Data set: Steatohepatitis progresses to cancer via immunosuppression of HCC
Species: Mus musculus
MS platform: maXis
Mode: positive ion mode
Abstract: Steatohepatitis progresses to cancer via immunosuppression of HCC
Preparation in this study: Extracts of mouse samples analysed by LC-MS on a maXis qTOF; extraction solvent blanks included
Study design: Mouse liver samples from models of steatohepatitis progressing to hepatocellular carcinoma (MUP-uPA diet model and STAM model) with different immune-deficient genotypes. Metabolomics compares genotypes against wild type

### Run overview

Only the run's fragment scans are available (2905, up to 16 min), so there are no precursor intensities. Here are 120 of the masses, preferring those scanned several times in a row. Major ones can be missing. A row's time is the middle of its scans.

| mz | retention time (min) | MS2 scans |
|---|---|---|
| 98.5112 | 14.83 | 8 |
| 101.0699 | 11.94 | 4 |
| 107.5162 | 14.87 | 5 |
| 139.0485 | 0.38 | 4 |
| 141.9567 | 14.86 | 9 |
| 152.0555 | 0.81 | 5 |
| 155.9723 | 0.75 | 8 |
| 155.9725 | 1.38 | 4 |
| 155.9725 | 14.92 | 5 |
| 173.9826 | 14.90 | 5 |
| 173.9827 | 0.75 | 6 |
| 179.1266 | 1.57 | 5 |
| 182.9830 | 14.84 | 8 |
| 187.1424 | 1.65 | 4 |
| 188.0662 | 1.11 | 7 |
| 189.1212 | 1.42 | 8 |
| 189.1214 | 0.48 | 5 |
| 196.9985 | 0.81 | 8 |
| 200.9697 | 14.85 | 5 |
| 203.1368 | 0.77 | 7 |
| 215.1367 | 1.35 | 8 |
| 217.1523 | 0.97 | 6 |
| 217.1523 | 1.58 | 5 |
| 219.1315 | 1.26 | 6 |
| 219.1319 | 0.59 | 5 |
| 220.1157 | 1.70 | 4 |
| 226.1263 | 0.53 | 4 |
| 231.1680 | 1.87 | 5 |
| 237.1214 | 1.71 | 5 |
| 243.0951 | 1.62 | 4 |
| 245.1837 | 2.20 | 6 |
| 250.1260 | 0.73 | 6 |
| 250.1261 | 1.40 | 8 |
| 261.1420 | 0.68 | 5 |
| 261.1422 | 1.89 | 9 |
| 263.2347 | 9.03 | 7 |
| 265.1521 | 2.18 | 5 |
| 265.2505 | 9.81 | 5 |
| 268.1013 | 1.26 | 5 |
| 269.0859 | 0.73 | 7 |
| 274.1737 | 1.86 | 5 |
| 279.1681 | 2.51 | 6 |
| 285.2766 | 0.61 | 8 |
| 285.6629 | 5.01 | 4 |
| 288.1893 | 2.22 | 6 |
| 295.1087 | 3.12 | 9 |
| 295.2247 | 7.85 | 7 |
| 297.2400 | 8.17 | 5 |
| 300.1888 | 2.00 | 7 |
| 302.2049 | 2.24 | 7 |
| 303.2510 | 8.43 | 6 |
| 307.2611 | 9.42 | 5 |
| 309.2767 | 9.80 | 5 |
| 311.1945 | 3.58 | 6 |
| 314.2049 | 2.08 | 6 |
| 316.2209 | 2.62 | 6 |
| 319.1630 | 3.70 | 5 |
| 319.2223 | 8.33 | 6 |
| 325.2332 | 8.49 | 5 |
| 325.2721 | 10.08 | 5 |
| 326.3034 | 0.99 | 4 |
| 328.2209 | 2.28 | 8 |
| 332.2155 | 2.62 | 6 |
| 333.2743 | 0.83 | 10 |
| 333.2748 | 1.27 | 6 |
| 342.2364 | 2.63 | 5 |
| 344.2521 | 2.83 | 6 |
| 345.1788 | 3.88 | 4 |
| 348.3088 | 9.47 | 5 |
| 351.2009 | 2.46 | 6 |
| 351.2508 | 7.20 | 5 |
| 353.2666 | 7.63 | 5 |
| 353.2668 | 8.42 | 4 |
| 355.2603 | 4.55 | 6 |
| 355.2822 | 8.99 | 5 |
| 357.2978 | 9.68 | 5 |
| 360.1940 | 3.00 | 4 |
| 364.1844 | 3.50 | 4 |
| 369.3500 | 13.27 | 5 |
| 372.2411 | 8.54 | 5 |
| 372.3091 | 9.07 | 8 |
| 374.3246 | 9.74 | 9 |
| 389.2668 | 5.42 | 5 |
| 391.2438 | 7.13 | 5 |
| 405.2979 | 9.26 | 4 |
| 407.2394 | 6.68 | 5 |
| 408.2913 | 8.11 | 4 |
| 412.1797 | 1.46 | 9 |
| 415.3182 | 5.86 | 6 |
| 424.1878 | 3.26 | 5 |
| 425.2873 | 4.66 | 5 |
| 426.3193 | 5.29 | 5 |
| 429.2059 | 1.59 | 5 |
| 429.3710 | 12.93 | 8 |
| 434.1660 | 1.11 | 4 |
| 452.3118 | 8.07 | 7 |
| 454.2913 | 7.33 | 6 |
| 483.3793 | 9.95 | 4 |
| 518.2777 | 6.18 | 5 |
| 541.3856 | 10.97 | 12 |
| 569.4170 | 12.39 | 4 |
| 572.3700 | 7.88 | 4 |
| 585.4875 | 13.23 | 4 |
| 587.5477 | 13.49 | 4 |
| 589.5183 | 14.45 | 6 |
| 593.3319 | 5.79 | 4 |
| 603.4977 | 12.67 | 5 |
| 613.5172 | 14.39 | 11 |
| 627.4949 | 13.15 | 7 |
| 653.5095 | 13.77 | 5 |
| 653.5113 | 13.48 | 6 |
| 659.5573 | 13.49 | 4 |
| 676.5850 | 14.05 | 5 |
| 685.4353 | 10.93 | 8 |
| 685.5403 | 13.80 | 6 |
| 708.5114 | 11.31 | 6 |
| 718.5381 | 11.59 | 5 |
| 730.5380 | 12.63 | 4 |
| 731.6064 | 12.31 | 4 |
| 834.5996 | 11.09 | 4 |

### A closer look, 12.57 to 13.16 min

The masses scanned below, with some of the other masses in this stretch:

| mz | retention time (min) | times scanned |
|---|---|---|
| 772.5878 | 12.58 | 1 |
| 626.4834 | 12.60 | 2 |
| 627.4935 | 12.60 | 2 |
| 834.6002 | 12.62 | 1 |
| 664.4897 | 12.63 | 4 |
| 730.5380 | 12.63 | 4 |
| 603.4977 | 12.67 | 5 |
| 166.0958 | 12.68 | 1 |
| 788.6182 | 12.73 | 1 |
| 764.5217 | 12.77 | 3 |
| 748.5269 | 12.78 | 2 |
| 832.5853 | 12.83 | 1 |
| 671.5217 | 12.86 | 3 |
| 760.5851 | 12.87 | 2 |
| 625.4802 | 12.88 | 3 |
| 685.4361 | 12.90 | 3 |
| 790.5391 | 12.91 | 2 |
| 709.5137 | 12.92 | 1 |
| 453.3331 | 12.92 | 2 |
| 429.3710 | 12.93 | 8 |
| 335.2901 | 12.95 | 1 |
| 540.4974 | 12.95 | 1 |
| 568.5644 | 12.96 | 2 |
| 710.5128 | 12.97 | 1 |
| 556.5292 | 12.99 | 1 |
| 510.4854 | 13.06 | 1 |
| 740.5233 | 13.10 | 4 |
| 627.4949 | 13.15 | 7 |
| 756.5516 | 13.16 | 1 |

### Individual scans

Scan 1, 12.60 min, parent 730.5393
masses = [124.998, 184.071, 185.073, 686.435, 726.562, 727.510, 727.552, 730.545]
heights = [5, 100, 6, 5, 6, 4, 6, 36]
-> Fragments are those of a phosphatidylcholine. Mass fits PC 32:2, C40H76NO8P, as [M+H]+. Sum composition; the individual chains are not resolved.
Peak formulas, by exact mass:
124.998 = C2H6O4P+
184.071 = C5H15NO4P+

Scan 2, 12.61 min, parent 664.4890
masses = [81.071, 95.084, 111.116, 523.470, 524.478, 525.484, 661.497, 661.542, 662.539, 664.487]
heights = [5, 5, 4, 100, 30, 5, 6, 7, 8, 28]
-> PE 30:0, C35H70NO8P, [M+H]+; phosphatidylethanolamine by its class-specific fragments.
Peak formulas, by exact mass:
95.084 = C7H11+
111.116 = C8H15+
523.470 = C33H63O4+
664.487 = precursor

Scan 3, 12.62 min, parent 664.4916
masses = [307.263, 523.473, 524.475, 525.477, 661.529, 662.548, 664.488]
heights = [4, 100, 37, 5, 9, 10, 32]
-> Fragments are those of a phosphatidylethanolamine. Mass fits PE 30:0, C35H70NO8P, as [M+H]+. Sum composition; the individual chains are not resolved.

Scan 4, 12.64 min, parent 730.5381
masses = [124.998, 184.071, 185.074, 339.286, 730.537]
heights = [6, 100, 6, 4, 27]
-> Level 3: PC 32:2 | C40H76NO8P | [M+H]+. Sum composition; the individual chains are not resolved.
Peak formulas, by exact mass:
124.998 = C2H6O4P+
184.071 = C5H15NO4P+
339.286 = C21H39O3+
730.537 = precursor

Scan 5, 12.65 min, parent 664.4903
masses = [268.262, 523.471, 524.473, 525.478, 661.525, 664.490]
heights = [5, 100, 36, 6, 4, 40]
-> Lipid: PE 30:0 (C35H70NO8P, [M+H]+).
Peak formulas, by exact mass:
268.262 = C17H34NO+
523.471 = C33H63O4+
664.490 = precursor

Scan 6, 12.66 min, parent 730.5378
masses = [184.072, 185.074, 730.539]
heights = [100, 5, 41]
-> Level 3: PC 32:2 | C40H76NO8P | [M+H]+. Sum composition; the individual chains are not resolved.
Peak formulas, by exact mass:
184.072 = C5H15NO4P+
730.539 = precursor

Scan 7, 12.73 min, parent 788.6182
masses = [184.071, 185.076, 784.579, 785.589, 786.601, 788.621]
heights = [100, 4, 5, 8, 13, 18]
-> Likely formula C44H86NO8P ([M+H]+, ion C44H87NO8P+). Likely class: Glycerophospholipids.
Peak formulas, by exact mass:
184.071 = C5H15NO4P+

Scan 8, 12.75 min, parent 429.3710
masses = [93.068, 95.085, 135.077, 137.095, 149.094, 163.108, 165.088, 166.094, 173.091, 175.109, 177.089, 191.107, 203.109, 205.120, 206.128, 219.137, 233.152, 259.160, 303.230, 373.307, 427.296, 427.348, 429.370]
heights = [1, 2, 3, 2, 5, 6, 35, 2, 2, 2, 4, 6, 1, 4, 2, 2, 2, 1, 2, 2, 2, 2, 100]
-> Composition C29H49O2+; not identified further. Likely class: Prenol lipids.
Ranked candidates for C29H48O2 [M+H]+:
Cc1c(C)c2c(c(C)c1O)CCC(C)(C=CCC(C)CCCC(C)CCCC(C)C)O2 (26%)
something else (74%)
Peak formulas, by exact mass:
93.068 = C7H9+
95.085 = C7H11+
137.095 = C9H13O+
149.094 = C10H13O+
165.088 = C10H13O2+
175.109 = C12H15O+
177.089 = C11H13O2+
205.120 = C13H17O2+
219.137 = C14H19O2+
233.152 = C15H21O2+
303.230 = C20H31O2+
373.307 = C25H41O2+ (loss of C4H8)
429.370 = precursor

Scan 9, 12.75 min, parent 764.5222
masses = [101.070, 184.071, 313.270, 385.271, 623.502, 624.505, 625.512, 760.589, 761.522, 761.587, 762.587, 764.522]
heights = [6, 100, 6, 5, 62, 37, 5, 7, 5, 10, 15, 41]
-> Composition C43H75NO8P+; not identified further. Likely class: Glycerophospholipids.
Peak formulas, by exact mass:
184.071 = C5H15NO4P+
313.270 = C19H37O3+
623.502 = C41H67O4+
624.505 = C37H71NO4P+
625.512 = C41H69O4+
764.522 = precursor

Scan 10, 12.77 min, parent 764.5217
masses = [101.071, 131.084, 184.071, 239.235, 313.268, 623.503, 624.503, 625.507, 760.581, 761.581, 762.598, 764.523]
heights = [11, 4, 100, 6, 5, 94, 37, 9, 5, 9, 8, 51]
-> Composition C43H75NO8P+; not identified further. Likely class: Glycerophospholipids.
Peak formulas, by exact mass:
131.084 = C10H11+
184.071 = C5H15NO4P+
239.235 = C16H31O+
313.268 = C19H37O3+
623.503 = C41H67O4+
624.503 = C37H71NO4P+
764.523 = precursor

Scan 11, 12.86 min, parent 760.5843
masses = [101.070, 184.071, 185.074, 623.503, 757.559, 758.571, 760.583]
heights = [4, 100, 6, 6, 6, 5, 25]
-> phosphatidylcholine; PC 34:1; C42H82NO8P; [M+H]+. Only the total of carbons and double bonds is known.
Peak formulas, by exact mass:
184.071 = C5H15NO4P+
623.503 = C41H67O4+
760.583 = precursor

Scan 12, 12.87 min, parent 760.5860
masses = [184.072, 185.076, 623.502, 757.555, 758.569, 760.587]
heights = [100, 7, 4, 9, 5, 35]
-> Fragments are those of a phosphatidylcholine. Mass fits PC 34:1, C42H82NO8P, as [M+H]+. Sum composition; the individual chains are not resolved.
Peak formulas, by exact mass:
184.072 = C5H15NO4P+
623.502 = C41H67O4+
760.587 = precursor

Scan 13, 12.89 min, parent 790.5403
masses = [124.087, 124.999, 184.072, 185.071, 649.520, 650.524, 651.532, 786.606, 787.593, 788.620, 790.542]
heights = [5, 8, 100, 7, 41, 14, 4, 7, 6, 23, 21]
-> Composition C45H77NO8P+; not identified further. Likely class: Glycerophospholipids.
Peak formulas, by exact mass:
124.999 = C2H6O4P+
184.072 = C5H15NO4P+
651.532 = C43H71O4+

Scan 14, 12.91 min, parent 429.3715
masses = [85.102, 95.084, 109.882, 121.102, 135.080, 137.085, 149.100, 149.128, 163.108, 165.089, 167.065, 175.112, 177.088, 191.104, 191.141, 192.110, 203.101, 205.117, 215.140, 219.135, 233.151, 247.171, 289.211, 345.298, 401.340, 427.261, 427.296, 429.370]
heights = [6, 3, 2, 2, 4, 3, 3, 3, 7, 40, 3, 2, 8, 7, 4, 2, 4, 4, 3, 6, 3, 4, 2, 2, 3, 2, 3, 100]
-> Composition C29H49O2+; not identified further.
Peak formulas, by exact mass:
95.084 = C7H11+
135.080 = C9H11O+
165.089 = C10H13O2+
177.088 = C11H13O2+
191.104 = C12H15O2+
191.141 = C13H19O+
215.140 = C15H19O+
219.135 = C14H19O2+
233.151 = C15H21O2+
289.211 = C19H29O2+
401.340 = C27H45O2+ (loss of C2H4)
429.370 = precursor

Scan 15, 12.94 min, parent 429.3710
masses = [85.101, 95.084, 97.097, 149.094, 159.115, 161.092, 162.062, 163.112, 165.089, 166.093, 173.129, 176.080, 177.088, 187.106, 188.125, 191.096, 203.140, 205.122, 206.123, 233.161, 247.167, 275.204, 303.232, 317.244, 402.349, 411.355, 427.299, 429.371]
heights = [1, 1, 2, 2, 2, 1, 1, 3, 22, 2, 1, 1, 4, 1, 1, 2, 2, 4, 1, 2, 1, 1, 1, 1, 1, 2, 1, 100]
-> Composition C29H49O2+; not identified further.
Peak formulas, by exact mass:
85.101 = C6H13+
95.084 = C7H11+
149.094 = C10H13O+
159.115 = C12H15+
163.112 = C11H15O+
165.089 = C10H13O2+
177.088 = C11H13O2+
203.140 = C14H19O+
205.122 = C13H17O2+
247.167 = C16H23O2+
303.232 = C20H31O2+
317.244 = C21H33O2+
411.355 = C29H47O+ (loss of H2O)
429.371 = precursor

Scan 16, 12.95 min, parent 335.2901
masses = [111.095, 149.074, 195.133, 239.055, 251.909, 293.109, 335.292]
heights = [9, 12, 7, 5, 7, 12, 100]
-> Tentative composition C20H40NaO2+. This ion alone may not settle the call.

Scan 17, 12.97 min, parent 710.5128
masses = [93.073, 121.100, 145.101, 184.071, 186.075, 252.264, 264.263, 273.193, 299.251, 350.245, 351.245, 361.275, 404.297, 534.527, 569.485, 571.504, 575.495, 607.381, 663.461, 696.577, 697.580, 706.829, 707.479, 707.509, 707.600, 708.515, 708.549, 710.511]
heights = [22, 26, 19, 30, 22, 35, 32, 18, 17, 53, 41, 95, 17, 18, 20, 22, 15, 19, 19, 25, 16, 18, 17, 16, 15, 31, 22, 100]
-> Tentative composition C40H73NO7P+. Likely class: Glycerophospholipids. A better scan would help confirm this.
Peak formulas, by exact mass:
121.100 = C9H13+
145.101 = C11H13+
184.071 = C5H15NO4P+
186.075 = C8H12NO4+
252.264 = C17H34N+
569.485 = C38H65O3+
571.504 = C38H67O3+
710.511 = precursor

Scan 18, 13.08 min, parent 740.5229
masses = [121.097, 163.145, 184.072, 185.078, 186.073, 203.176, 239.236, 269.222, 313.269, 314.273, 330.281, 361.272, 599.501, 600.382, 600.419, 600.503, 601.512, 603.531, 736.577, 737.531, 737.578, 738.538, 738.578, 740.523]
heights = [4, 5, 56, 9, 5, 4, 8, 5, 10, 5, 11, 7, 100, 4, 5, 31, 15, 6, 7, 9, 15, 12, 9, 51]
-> Composition C41H75NO8P+; not identified further. Likely class: Glycerophospholipids.
Peak formulas, by exact mass:
184.072 = C5H15NO4P+
185.078 = C9H13O4+
186.073 = C8H12NO4+
203.176 = C15H23+
239.236 = C16H31O+
269.222 = C20H29+
313.269 = C19H37O3+
361.272 = C23H37O3+
599.501 = C39H67O4+
601.512 = C39H69O4+
603.531 = C39H71O4+
740.523 = precursor

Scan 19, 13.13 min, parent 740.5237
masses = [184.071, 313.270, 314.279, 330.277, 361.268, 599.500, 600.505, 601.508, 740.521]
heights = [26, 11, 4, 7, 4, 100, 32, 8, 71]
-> Composition C41H75NO8P+; not identified further. Likely class: Glycerophospholipids.
Peak formulas, by exact mass:
184.071 = C5H15NO4P+
313.270 = C19H37O3+
314.279 = C22H36N+
330.277 = C22H36NO+
361.268 = C23H37O3+
599.500 = C39H67O4+
740.521 = precursor

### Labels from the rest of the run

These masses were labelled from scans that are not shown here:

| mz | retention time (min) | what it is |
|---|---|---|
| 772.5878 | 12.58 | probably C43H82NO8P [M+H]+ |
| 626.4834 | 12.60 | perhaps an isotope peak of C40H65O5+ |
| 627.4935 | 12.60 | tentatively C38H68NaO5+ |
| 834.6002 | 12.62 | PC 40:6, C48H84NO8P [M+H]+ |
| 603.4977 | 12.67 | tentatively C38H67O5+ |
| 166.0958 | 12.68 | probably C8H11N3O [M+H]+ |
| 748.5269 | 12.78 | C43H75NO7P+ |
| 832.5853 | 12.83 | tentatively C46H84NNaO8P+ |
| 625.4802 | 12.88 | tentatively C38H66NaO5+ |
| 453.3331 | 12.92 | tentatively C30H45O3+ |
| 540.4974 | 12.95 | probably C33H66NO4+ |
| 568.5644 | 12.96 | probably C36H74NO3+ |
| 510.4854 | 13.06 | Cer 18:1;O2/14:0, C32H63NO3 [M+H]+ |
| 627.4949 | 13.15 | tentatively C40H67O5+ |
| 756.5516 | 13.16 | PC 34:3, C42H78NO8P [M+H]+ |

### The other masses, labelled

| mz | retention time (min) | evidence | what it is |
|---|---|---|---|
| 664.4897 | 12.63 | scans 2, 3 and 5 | PE 30:0, C35H70NO8P [M+H]+ |
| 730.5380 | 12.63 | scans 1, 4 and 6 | PC 32:2, C40H76NO8P [M+H]+ |
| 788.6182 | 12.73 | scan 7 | probably C44H86NO8P [M+H]+ |
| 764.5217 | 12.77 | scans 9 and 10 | C43H75NO8P+ |
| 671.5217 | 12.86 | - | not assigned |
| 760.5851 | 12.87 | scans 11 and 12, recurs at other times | PC 34:1, C42H82NO8P [M+H]+ (perhaps background, or a peak's tail) |
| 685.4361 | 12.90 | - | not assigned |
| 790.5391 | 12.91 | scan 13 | C45H77NO8P+ |
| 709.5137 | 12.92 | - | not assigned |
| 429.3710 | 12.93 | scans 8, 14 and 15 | C29H49O2+ |
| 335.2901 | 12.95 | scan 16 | tentatively C20H40NaO2+ |
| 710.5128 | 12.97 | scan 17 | tentatively C40H73NO7P+ |
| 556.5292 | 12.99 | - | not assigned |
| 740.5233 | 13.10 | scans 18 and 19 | C41H75NO8P+ |